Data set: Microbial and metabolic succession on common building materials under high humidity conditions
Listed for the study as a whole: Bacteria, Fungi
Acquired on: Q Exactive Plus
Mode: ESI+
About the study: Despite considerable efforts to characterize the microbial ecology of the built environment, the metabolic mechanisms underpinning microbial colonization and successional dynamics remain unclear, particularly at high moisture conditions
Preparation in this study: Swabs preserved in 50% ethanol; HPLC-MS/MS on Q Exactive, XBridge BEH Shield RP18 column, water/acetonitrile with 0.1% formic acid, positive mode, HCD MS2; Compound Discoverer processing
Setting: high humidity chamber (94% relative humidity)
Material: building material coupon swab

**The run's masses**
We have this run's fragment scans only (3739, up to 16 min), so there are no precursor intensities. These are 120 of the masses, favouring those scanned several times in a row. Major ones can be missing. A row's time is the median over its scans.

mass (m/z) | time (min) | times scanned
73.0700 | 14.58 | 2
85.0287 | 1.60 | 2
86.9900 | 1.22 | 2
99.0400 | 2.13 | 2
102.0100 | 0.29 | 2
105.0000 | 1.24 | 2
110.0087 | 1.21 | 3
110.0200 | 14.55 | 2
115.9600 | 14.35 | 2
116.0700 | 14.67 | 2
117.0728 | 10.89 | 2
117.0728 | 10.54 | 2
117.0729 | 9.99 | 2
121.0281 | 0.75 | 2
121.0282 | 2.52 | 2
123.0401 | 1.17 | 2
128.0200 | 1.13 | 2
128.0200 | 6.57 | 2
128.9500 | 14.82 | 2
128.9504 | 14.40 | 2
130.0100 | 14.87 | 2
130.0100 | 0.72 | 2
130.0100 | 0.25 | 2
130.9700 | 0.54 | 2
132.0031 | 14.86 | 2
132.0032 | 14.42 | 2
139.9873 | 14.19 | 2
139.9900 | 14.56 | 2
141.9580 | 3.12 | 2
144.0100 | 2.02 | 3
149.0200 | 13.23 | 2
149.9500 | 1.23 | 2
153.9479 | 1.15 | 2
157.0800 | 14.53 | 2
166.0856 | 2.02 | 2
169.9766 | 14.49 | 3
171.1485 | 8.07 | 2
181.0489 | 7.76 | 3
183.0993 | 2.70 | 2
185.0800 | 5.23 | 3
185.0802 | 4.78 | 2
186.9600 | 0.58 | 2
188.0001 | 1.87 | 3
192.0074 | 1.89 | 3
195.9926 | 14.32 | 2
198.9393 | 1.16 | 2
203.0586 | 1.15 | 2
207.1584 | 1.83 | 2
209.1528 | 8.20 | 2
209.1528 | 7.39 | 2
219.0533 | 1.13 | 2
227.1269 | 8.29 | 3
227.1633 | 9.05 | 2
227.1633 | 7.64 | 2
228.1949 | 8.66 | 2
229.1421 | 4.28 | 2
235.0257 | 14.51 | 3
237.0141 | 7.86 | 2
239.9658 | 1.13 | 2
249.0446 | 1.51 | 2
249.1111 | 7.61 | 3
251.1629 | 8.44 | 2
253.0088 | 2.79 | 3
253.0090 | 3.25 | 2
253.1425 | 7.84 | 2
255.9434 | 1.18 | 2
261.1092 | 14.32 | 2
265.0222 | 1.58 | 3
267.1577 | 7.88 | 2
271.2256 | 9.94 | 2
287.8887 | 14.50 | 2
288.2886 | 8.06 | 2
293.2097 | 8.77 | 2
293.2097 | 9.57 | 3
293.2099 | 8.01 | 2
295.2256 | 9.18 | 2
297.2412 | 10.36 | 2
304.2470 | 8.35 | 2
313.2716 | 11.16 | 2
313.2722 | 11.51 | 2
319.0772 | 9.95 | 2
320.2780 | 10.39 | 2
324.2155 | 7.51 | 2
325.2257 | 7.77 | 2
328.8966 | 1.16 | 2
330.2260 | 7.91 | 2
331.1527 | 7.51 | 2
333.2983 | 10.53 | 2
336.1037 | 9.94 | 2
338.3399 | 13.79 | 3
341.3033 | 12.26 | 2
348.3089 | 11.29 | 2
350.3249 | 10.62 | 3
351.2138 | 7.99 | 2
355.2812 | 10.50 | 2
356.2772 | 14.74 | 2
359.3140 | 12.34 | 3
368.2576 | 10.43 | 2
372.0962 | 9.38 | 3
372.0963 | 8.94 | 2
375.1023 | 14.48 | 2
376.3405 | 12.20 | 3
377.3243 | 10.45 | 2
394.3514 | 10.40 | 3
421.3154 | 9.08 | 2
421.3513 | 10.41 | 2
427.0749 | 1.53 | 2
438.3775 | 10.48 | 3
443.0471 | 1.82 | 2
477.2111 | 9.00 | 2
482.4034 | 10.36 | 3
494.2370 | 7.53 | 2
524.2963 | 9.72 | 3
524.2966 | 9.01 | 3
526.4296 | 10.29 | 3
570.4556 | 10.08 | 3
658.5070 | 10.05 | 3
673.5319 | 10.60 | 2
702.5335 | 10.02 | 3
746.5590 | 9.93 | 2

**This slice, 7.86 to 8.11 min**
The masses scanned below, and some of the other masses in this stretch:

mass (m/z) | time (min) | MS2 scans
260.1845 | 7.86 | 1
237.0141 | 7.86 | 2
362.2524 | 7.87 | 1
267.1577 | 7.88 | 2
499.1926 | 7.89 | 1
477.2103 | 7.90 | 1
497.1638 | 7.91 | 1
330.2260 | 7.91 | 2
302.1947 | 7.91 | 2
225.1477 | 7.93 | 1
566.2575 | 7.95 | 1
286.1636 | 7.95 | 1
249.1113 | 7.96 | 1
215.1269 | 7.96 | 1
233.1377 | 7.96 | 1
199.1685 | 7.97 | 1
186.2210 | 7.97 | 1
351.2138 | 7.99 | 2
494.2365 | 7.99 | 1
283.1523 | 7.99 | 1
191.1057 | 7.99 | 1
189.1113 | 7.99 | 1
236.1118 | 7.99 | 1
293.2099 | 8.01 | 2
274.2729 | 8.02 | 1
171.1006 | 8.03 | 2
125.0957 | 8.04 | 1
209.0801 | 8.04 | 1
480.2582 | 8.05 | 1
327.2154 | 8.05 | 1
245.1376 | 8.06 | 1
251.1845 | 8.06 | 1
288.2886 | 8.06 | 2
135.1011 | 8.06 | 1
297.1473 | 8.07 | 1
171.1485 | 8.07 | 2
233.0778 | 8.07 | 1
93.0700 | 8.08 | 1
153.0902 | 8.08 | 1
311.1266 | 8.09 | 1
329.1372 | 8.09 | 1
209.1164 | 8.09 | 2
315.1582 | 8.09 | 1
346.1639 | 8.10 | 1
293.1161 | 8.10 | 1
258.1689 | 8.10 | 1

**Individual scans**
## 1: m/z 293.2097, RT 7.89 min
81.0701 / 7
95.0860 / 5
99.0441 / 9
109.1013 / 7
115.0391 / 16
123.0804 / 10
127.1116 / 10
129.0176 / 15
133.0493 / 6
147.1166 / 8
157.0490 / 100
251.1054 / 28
Best ion formula, uncertain: C18H29O3+. This scan alone may not settle the call. Some main peaks are unassigned, so the spectrum may be mixed.

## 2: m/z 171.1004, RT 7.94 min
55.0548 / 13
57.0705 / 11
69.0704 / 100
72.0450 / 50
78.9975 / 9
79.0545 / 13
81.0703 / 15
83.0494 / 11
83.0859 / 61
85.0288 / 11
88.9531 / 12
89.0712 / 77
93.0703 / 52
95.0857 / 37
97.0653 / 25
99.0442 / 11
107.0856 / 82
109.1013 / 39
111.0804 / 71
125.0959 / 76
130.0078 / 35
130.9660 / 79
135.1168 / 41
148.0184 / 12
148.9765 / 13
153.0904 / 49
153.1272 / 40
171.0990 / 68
Ion C9H15O3+, likely [M+H]+ of C9H14O3; structure open. This scan alone may not settle the call. Estimated probability 0.90.
Structure candidates for C9H14O3 [M+H]+, most likely first: 4-hydroxybut-2-enyl 2-methylbut-2-enoate, CC=C(C)C(=O)OCC=CCO: 18% | Myrotheciumone A, CC1C2CC(=O)OC2CC1(C)O: 4% | not listed: 78%
Fragment ions: m/z 153.0904 C9H13O2+ (loss of H2O) | m/z 125.0959 C8H13O+ (loss of CH2O2) | m/z 111.0804 C7H11O+ (loss of C2H4O2) | m/z 109.1013 C8H13+ (loss of CH2O3) | m/z 107.0856 C8H11+ (loss of CH2O2 + H2O) | m/z 99.0442 C5H7O2+ (loss of C4H8O) | m/z 97.0653 C6H9O+ (loss of C3H6O2) | m/z 95.0857 C7H11+ (loss of C2H4O3) | m/z 93.0703 C7H9+ (loss of C2H6O3) | m/z 85.0288 C4H5O2+ (loss of C5H10O) | m/z 83.0859 C6H11+ (loss of C3H4O3) | m/z 83.0494 C5H7O+ (loss of C4H8O2) | m/z 81.0703 C6H9+ (loss of C3H6O3) | m/z 79.0545 C6H7+ (loss of C3H8O3) | m/z 69.0704 C5H9+ | m/z 57.0705 C4H9+ | m/z 55.0548 C4H7+

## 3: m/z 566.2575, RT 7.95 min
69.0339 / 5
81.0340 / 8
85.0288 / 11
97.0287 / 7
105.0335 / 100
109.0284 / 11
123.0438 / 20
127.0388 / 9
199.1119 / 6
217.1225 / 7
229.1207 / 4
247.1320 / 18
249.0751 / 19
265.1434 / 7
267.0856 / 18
Ion C28H40NO11+, likely [M+NH4]+ of C28H36O11; structure open. Estimated probability 0.99.
Fragment ions: m/z 267.0856 C13H15O6+ | m/z 265.1434 C15H21O4+ | m/z 249.0751 C13H13O5+ | m/z 247.1320 C15H19O3+ | m/z 229.1207 C15H17O2+ | m/z 217.1225 C14H17O2+ | m/z 199.1119 C14H15O+ | m/z 127.0388 C6H7O3+ | m/z 123.0438 C7H7O2+ | m/z 109.0284 C6H5O2+ | m/z 105.0335 C7H5O+ | m/z 97.0287 C5H5O2+ | m/z 85.0288 C4H5O2+ | m/z 81.0340 C5H5O+ | m/z 69.0339 C4H5O+

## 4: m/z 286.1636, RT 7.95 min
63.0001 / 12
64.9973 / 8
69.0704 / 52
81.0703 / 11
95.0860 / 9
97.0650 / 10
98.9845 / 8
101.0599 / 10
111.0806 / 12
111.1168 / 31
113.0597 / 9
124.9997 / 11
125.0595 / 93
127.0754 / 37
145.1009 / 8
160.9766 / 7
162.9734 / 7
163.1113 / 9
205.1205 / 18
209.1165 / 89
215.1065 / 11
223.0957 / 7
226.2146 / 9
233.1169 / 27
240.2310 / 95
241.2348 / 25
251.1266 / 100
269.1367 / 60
Ion C14H24NO5+, likely [M+NH4]+ of C14H20O5; structure open. Estimated probability 0.95.
Fragment ions: m/z 269.1367 C14H21O5+ (loss of NH3) | m/z 251.1266 C14H19O4+ (loss of H2O + NH3) | m/z 233.1169 C14H17O3+ (loss of 2 H2O + NH3) | m/z 223.0957 C12H15O4+ | m/z 215.1065 C14H15O2+ | m/z 209.1165 C12H17O3+ (loss of C2H7NO2) | m/z 163.1113 C11H15O+ | m/z 145.1009 C11H13+ | m/z 127.0754 C7H11O2+ | m/z 125.0595 C7H9O2+ | m/z 113.0597 C6H9O2+ | m/z 111.1168 C8H15+ | m/z 111.0806 C7H11O+ | m/z 101.0599 C5H9O2+ | m/z 97.0650 C6H9O+ | m/z 95.0860 C7H11+ | m/z 81.0703 C6H9+ | m/z 69.0704 C5H9+

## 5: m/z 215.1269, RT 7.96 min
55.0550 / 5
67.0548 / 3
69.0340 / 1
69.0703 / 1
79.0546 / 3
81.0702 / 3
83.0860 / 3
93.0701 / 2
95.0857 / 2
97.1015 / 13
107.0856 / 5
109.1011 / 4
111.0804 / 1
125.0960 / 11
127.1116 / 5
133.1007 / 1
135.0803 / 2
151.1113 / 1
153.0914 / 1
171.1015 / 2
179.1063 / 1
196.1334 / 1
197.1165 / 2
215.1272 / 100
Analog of Azelaic acid (O=C(O)CCCCCCCC(=O)O); mass difference +26.0157, +C2H2. (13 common, 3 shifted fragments) Formula C11H18O4, [M+H]+. Likely change: C2H2 more (two carbons and a double bond). The scaffold is a hypothesis.
Fragment ions: m/z 215.1272 C11H19O4+ (precursor) | m/z 197.1165 C11H17O3+ (loss of H2O) | m/z 179.1063 C11H15O2+ (loss of 2 H2O) | m/z 171.1015 C9H15O3+ (loss of C2H4O) | m/z 153.0914 C9H13O2+ (loss of C2H6O2) | m/z 151.1113 C10H15O+ (loss of CH2O2 + H2O) | m/z 135.0803 C9H11O+ | m/z 133.1007 C10H13+ | m/z 127.1116 C8H15O+ (loss of C3H4O3) | m/z 125.0960 C8H13O+ (loss of C3H6O3) | m/z 111.0804 C7H11O+ | m/z 109.1011 C8H13+ | m/z 107.0856 C8H11+ | m/z 97.1015 C7H13+ | m/z 95.0857 C7H11+ | m/z 93.0701 C7H9+ | m/z 83.0860 C6H11+ | m/z 81.0702 C6H9+ | m/z 79.0546 C6H7+ | m/z 69.0703 C5H9+ | m/z 69.0340 C4H5O+ | m/z 67.0548 C5H7+ | m/z 55.0550 C4H7+

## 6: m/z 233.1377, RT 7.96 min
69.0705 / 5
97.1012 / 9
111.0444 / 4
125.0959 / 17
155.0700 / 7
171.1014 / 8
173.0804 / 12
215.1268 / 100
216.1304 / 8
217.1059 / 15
Ion C11H21O5+, likely [M+H]+ of C11H20O5; structure open. Estimated probability 0.83.
Fragment ions: m/z 217.1059 C10H17O5+ (loss of CH4) | m/z 215.1268 C11H19O4+ (loss of H2O) | m/z 173.0804 C8H13O4+ (loss of C3H8O) | m/z 171.1014 C9H15O3+ (loss of C2H6O2) | m/z 155.0700 C8H11O3+ | m/z 125.0959 C8H13O+ | m/z 111.0444 C6H7O2+ | m/z 97.1012 C7H13+ | m/z 69.0705 C5H9+

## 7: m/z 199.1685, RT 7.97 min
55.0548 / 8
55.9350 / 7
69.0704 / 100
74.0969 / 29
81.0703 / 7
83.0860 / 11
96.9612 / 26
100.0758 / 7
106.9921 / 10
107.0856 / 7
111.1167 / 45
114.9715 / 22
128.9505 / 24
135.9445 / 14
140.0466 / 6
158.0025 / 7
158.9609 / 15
Ion formula C12H23O2+; adduct and structure open. This scan alone may not settle the call. Estimated probability 0.98.
Fragment ions: m/z 111.1167 C8H15+ (loss of C4H8O2) | m/z 107.0856 C8H11+ | m/z 83.0860 C6H11+ | m/z 81.0703 C6H9+ | m/z 69.0704 C5H9+ | m/z 55.0548 C4H7+

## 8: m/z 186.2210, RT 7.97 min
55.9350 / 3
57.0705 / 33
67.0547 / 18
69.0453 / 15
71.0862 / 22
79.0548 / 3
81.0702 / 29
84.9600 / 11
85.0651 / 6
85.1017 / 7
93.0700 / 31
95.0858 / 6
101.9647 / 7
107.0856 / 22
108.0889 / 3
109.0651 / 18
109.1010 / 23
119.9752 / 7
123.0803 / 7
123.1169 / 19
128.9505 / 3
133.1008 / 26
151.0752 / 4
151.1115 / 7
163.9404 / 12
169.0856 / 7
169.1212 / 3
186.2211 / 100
Ion formula C12H28N+; adduct and structure open.

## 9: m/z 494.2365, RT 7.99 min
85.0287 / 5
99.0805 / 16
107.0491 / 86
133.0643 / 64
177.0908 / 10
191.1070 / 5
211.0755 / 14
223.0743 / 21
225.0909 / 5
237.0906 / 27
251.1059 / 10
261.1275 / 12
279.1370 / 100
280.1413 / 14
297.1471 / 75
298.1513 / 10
Ion C25H36NO9+, likely [M+NH4]+ of C25H32O9; structure open. Estimated probability 0.99.
Fragment ions: m/z 297.1471 C19H21O3+ | m/z 261.1275 C19H17O+ | m/z 251.1059 C17H15O2+ | m/z 237.0906 C16H13O2+ | m/z 225.0909 C15H13O2+ | m/z 223.0743 C15H11O2+ | m/z 211.0755 C14H11O2+ | m/z 191.1070 C12H15O2+ | m/z 177.0908 C11H13O2+ | m/z 133.0643 C9H9O+ | m/z 107.0491 C7H7O+ | m/z 99.0805 C6H11O+ | m/z 85.0287 C4H5O2+

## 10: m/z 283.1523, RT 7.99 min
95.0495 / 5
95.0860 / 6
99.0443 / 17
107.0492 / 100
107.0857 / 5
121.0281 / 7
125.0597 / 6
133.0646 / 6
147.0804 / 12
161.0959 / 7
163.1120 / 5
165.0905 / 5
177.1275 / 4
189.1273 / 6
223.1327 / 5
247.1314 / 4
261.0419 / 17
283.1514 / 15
Ion C15H23O5+, likely [M+H]+ of C15H22O5; structure open. Estimated probability 0.85.
Fragment ions: m/z 283.1514 C15H23O5+ (precursor) | m/z 247.1314 C15H19O3+ (loss of 2 H2O) | m/z 223.1327 C13H19O3+ (loss of C2H4O2) | m/z 189.1273 C13H17O+ (loss of C2H6O4) | m/z 177.1275 C12H17O+ | m/z 165.0905 C10H13O2+ | m/z 163.1120 C11H15O+ | m/z 161.0959 C11H13O+ | m/z 147.0804 C10H11O+ | m/z 133.0646 C9H9O+ | m/z 125.0597 C7H9O2+ | m/z 121.0281 C7H5O2+ | m/z 107.0857 C8H11+ | m/z 107.0492 C7H7O+ | m/z 99.0443 C5H7O2+ | m/z 95.0860 C7H11+ | m/z 95.0495 C6H7O+

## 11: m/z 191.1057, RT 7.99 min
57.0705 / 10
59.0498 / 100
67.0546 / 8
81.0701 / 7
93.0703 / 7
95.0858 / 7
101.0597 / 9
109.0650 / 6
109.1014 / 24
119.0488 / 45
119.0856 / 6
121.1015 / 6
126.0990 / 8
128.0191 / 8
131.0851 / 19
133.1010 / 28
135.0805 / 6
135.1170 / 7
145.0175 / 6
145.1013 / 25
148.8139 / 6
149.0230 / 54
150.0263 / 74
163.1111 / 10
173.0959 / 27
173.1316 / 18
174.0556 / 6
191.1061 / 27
Ion formula C12H15O2+; adduct and structure open. Estimated probability 0.98.
Fragment ions: m/z 191.1061 C12H15O2+ (precursor) | m/z 173.0959 C12H13O+ (loss of H2O) | m/z 163.1111 C11H15O+ (loss of CO) | m/z 145.1013 C11H13+ (loss of CH2O2) | m/z 135.1170 C10H15+ (loss of C2O2) | m/z 135.0805 C9H11O+ (loss of C3H4O) | m/z 133.1010 C10H13+ (loss of C2H2O2) | m/z 131.0851 C10H11+ (loss of C2H4O2) | m/z 121.1015 C9H13+ (loss of C3H2O2) | m/z 119.0856 C9H11+ (loss of C3H4O2) | m/z 119.0488 C8H7O+ (loss of C4H8O) | m/z 109.1014 C8H13+ (loss of C4H2O2) | m/z 109.0650 C7H9O+ (loss of C5H6O) | m/z 101.0597 C5H9O2+ (loss of C7H6) | m/z 95.0858 C7H11+ (loss of C5H4O2) | m/z 93.0703 C7H9+ (loss of C5H6O2) | m/z 81.0701 C6H9+ | m/z 67.0546 C5H7+ | m/z 59.0498 C3H7O+ | m/z 57.0705 C4H9+

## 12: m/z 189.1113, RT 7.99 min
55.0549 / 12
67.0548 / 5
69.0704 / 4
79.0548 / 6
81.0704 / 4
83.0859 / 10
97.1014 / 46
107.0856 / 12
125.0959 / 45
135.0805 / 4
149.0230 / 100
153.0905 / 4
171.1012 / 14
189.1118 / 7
Tentatively Azelaic acid, O=C(O)CCCCCCCC(=O)O (C9H16O4, [M+H]+). Estimated probability 0.64. Class: Fatty Acyls.
Structure candidates for C9H16O4 [M+H]+, most likely first: Azelaic acid, O=C(O)CCCCCCCC(=O)O: 64% | not listed: 36%
Fragment ions: m/z 189.1118 C9H17O4+ (precursor) | m/z 171.1012 C9H15O3+ (loss of H2O) | m/z 153.0905 C9H13O2+ (loss of 2 H2O) | m/z 135.0805 C9H11O+ (loss of 3 H2O) | m/z 125.0959 C8H13O+ (loss of CH2O2 + H2O) | m/z 107.0856 C8H11+ | m/z 97.1014 C7H13+ (loss of C2H4O4) | m/z 83.0859 C6H11+ | m/z 81.0704 C6H9+ | m/z 79.0548 C6H7+ | m/z 69.0704 C5H9+ | m/z 67.0548 C5H7+ | m/z 55.0549 C4H7+

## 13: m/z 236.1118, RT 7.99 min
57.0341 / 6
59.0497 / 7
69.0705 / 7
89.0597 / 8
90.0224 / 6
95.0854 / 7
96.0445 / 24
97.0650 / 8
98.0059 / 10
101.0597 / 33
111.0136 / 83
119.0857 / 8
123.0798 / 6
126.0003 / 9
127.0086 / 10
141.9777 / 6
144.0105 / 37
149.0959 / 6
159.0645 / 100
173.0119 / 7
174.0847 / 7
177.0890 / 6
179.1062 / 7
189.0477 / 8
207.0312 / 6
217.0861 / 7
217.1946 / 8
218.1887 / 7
Ion formula C9H18NO6+; adduct and structure open. Estimated probability 1.00.
Fragment ions: m/z 159.0645 C7H11O4+ (loss of C2H7NO2) | m/z 123.0798 C8H11O+ | m/z 101.0597 C5H9O2+ | m/z 97.0650 C6H9O+ | m/z 95.0854 C7H11+ | m/z 89.0597 C4H9O2+ | m/z 69.0705 C5H9+ | m/z 59.0497 C3H7O+ | m/z 57.0341 C3H5O+

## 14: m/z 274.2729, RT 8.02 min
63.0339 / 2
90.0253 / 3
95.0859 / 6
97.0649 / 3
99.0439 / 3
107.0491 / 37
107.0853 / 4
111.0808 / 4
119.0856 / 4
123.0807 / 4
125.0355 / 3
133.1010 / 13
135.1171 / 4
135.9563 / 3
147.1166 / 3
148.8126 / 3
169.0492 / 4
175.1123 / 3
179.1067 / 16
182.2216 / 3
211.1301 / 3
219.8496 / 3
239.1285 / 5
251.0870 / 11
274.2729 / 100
Best ion formula, uncertain: C16H36NO2+.

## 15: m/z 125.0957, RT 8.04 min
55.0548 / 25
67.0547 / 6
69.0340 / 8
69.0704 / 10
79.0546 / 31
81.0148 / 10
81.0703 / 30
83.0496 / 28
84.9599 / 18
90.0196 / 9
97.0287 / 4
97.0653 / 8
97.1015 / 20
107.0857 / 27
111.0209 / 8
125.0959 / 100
Ion formula C8H13O+; adduct and structure open. Possibly formed in the source. Estimated probability 1.00.
Fragment ions: m/z 125.0959 C8H13O+ (precursor) | m/z 107.0857 C8H11+ (loss of H2O) | m/z 97.1015 C7H13+ (loss of CO) | m/z 97.0653 C6H9O+ (loss of C2H4) | m/z 83.0496 C5H7O+ (loss of C3H6) | m/z 81.0703 C6H9+ (loss of C2H4O) | m/z 79.0546 C6H7+ (loss of C2H6O) | m/z 69.0704 C5H9+ (loss of C3H4O) | m/z 69.0340 C4H5O+ (loss of C4H8) | m/z 67.0547 C5H7+ (loss of C3H6O) | m/z 55.0548 C4H7+ (loss of C4H6O)

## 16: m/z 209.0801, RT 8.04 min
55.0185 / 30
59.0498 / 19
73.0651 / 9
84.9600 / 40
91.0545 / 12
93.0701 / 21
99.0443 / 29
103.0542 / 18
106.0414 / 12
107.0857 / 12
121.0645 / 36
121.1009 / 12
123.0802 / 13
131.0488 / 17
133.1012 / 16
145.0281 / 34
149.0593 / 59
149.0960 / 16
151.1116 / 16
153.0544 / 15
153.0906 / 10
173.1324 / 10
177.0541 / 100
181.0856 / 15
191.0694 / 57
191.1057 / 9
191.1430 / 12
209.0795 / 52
Ion formula C11H13O4+; adduct and structure open. This scan alone may not settle the call. Estimated probability 0.98.
Fragment ions: m/z 209.0795 C11H13O4+ (precursor) | m/z 191.0694 C11H11O3+ (loss of H2O) | m/z 181.0856 C10H13O3+ (loss of CO) | m/z 177.0541 C10H9O3+ (loss of CH4O) | m/z 153.0906 C9H13O2+ (loss of C2O2) | m/z 153.0544 C8H9O3+ (loss of C3H4O) | m/z 149.0593 C9H9O2+ (loss of C2H4O2) | m/z 145.0281 C9H5O2+ | m/z 131.0488 C9H7O+ (loss of C2H6O3) | m/z 123.0802 C8H11O+ (loss of C3H2O3) | m/z 121.1009 C9H13+ (loss of C2O4) | m/z 121.0645 C8H9O+ (loss of C3H4O3) | m/z 107.0857 C8H11+ | m/z 106.0414 C7H6O+• | m/z 103.0542 C8H7+ | m/z 99.0443 C5H7O2+ | m/z 93.0701 C7H9+ | m/z 91.0545 C7H7+ | m/z 73.0651 C4H9O+ | m/z 59.0498 C3H7O+ | m/z 55.0185 C3H3O+

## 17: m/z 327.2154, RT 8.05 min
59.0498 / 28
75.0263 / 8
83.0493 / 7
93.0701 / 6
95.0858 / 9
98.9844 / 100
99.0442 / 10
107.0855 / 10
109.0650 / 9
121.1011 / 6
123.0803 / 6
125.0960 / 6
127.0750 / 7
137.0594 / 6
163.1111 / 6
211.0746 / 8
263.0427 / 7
Best ion formula, uncertain: C18H31O5+. This ion alone may not settle the call. Some main peaks are unassigned, so the spectrum may be mixed.

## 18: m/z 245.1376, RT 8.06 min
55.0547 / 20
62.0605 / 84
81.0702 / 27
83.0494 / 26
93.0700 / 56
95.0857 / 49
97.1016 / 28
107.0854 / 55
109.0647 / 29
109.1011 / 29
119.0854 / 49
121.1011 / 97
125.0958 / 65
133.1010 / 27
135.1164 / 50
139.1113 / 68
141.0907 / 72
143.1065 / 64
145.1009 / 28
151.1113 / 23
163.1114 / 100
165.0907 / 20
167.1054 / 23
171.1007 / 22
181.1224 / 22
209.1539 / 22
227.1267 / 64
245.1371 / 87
Best ion formula, uncertain: C12H21O5+. Estimated probability 0.83.
Fragment ions: m/z 245.1371 C12H21O5+ (precursor) | m/z 227.1267 C12H19O4+ (loss of H2O) | m/z 181.1224 C11H17O2+ (loss of CH2O2 + H2O) | m/z 171.1007 C9H15O3+ (loss of C3H6O2) | m/z 167.1054 C10H15O2+ (loss of C2H6O3) | m/z 165.0907 C10H13O2+ | m/z 163.1114 C11H15O+ | m/z 151.1113 C10H15O+ (loss of C2H6O4) | m/z 145.1009 C11H13+ | m/z 143.1065 C8H15O2+ | m/z 141.0907 C8H13O2+ | m/z 139.1113 C9H15O+ | m/z 135.1164 C10H15+ | m/z 133.1010 C10H13+ | m/z 125.0958 C8H13O+ | m/z 121.1011 C9H13+ | m/z 119.0854 C9H11+ | m/z 109.1011 C8H13+ | m/z 109.0647 C7H9O+ | m/z 107.0854 C8H11+ | m/z 97.1016 C7H13+ | m/z 95.0857 C7H11+ | m/z 93.0700 C7H9+ | m/z 83.0494 C5H7O+ | m/z 81.0702 C6H9+ | m/z 55.0547 C4H7+

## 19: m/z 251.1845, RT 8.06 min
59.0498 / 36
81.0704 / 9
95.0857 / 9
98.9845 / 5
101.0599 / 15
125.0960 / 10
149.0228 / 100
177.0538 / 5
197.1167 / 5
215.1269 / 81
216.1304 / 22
Best ion formula, uncertain: C12H27O5+. This spectrum alone may not be enough to confirm it. Some main peaks are unassigned, so the spectrum may be mixed.

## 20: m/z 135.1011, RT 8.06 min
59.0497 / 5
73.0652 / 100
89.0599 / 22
[M+H]+ of C6H14O3, probably 2-(2-Ethoxyethoxy)ethanol, CCOCCOCCO. Estimated probability 0.80. Class: Organooxygen compounds.
Structure candidates for C6H14O3 [M+H]+, most likely first: 2-(2-Ethoxyethoxy)ethanol, CCOCCOCCO: 80% | not listed: 20%
Fragment ions: m/z 89.0599 C4H9O2+ (loss of C2H6O) | m/z 73.0652 C4H9O+ (loss of C2H6O2) | m/z 59.0497 C3H7O+ (loss of C3H8O2)

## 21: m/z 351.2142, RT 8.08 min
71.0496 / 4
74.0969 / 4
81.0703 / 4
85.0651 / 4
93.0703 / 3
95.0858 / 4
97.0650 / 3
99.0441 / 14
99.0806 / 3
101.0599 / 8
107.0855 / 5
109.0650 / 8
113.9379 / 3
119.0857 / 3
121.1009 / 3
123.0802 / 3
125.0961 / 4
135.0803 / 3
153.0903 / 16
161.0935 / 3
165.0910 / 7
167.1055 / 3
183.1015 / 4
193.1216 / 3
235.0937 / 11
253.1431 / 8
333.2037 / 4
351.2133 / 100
Mass differences fit H2O to 333.2037. Fragments with one fitting formula: 121.1009 C9H13+, 119.0857 C9H11+, 109.0650 C7H9O+, 107.0855 C8H11+, 101.0599 C5H9O2+, 99.0806 C6H11O+, 99.0441 C5H7O2+, 97.0650 C6H9O+, 95.0858 C7H11+, 93.0703 C7H9+, 85.0651 C5H9O+, 81.0703 C6H9+, 74.0969 C4H12N+, 71.0496 C4H7O+.

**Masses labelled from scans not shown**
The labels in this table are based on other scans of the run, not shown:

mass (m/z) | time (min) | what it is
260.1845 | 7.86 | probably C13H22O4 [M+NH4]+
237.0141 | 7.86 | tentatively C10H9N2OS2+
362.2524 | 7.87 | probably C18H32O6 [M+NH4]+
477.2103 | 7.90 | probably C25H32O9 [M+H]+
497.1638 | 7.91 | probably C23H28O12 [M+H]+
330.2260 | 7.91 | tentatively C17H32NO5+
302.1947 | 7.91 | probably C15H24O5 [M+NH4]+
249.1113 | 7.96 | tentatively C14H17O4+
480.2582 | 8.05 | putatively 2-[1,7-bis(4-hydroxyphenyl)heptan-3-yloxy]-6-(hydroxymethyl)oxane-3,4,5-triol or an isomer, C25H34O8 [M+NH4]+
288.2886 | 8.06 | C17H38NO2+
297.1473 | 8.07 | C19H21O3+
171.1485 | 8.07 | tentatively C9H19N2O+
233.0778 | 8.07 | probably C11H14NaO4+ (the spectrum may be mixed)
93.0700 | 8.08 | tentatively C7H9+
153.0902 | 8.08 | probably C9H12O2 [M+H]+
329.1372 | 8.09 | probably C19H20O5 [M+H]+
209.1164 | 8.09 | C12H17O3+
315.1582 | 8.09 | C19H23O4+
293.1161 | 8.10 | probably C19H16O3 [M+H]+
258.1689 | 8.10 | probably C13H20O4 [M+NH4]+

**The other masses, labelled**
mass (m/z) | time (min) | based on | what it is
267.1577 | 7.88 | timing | probably [M+H-H2O]+ of the molecule that gives 302.1947 (C15H24O5)
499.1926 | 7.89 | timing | probably [M+Na]+ of the molecule that gives 477.2103 (C25H32O9)
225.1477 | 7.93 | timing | probably [M+H-H2O]+ of the molecule that gives 260.1845 (C13H22O4)
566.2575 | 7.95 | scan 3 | probably C28H36O11 [M+NH4]+
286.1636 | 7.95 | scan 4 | probably C14H20O5 [M+NH4]+
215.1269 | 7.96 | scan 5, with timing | probably [M+H-H2O]+ of the molecule that gives 233.1377 (C11H20O5)
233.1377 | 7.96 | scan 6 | probably C11H20O5 [M+H]+
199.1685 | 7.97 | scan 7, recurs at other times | probably C12H23O2+ (perhaps background, or a peak's tail)
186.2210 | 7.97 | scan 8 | probably C12H28N+
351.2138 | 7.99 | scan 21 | unlabelled
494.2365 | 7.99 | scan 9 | probably C25H32O9 [M+NH4]+
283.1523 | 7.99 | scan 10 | probably C15H22O5 [M+H]+
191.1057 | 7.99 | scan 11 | C12H15O2+
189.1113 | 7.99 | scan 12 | tentatively Azelaic acid, C9H16O4 [M+H]+
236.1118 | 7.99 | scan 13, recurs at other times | C9H18NO6+ (perhaps background, or a peak's tail)
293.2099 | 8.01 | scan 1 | tentatively C18H29O3+ (the spectrum may be mixed)
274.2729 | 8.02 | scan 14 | tentatively C16H36NO2+
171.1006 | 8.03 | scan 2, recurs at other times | probably C9H14O3 [M+H]+ (perhaps background, or a peak's tail)
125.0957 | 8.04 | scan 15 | C8H13O+
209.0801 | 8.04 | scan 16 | probably C11H13O4+
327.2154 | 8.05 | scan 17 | tentatively C18H31O5+ (the spectrum may be mixed)
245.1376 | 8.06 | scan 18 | tentatively C12H21O5+
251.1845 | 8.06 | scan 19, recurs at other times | tentatively C12H27O5+ (the spectrum may be mixed) (perhaps background, or a peak's tail)
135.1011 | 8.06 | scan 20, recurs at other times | likely 2-(2-Ethoxyethoxy)ethanol, C6H14O3 [M+H]+, usually a lab contaminant (perhaps background, or a peak's tail)
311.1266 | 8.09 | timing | probably [M+H-H2O]+ of the molecule that gives 329.1372 (C19H20O5)
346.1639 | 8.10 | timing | probably [M+NH4]+ of the molecule that gives 329.1372 (C19H20O5)

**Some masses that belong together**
- At 7.86 min, 2 masses probably come from one molecule, C13H22O4: 260.1845 [M+NH4]+ and 225.1477 [M+H-H2O]+.
- At 7.90 min, 2 masses probably come from one molecule, C25H32O9: 477.2103 [M+H]+ and 499.1926 [M+Na]+.
- At 7.91 min, 2 masses probably come from one molecule, C15H24O5: 302.1947 [M+NH4]+ and 267.1577 [M+H-H2O]+.
- At 7.96 min, 2 masses probably come from one molecule, C11H20O5: 233.1377 [M+H]+ and 215.1269 [M+H-H2O]+.
- At 8.09 min, 3 masses probably come from one molecule, C19H20O5: 329.1372 [M+H]+, 346.1639 [M+NH4]+ and 311.1266 [M+H-H2O]+.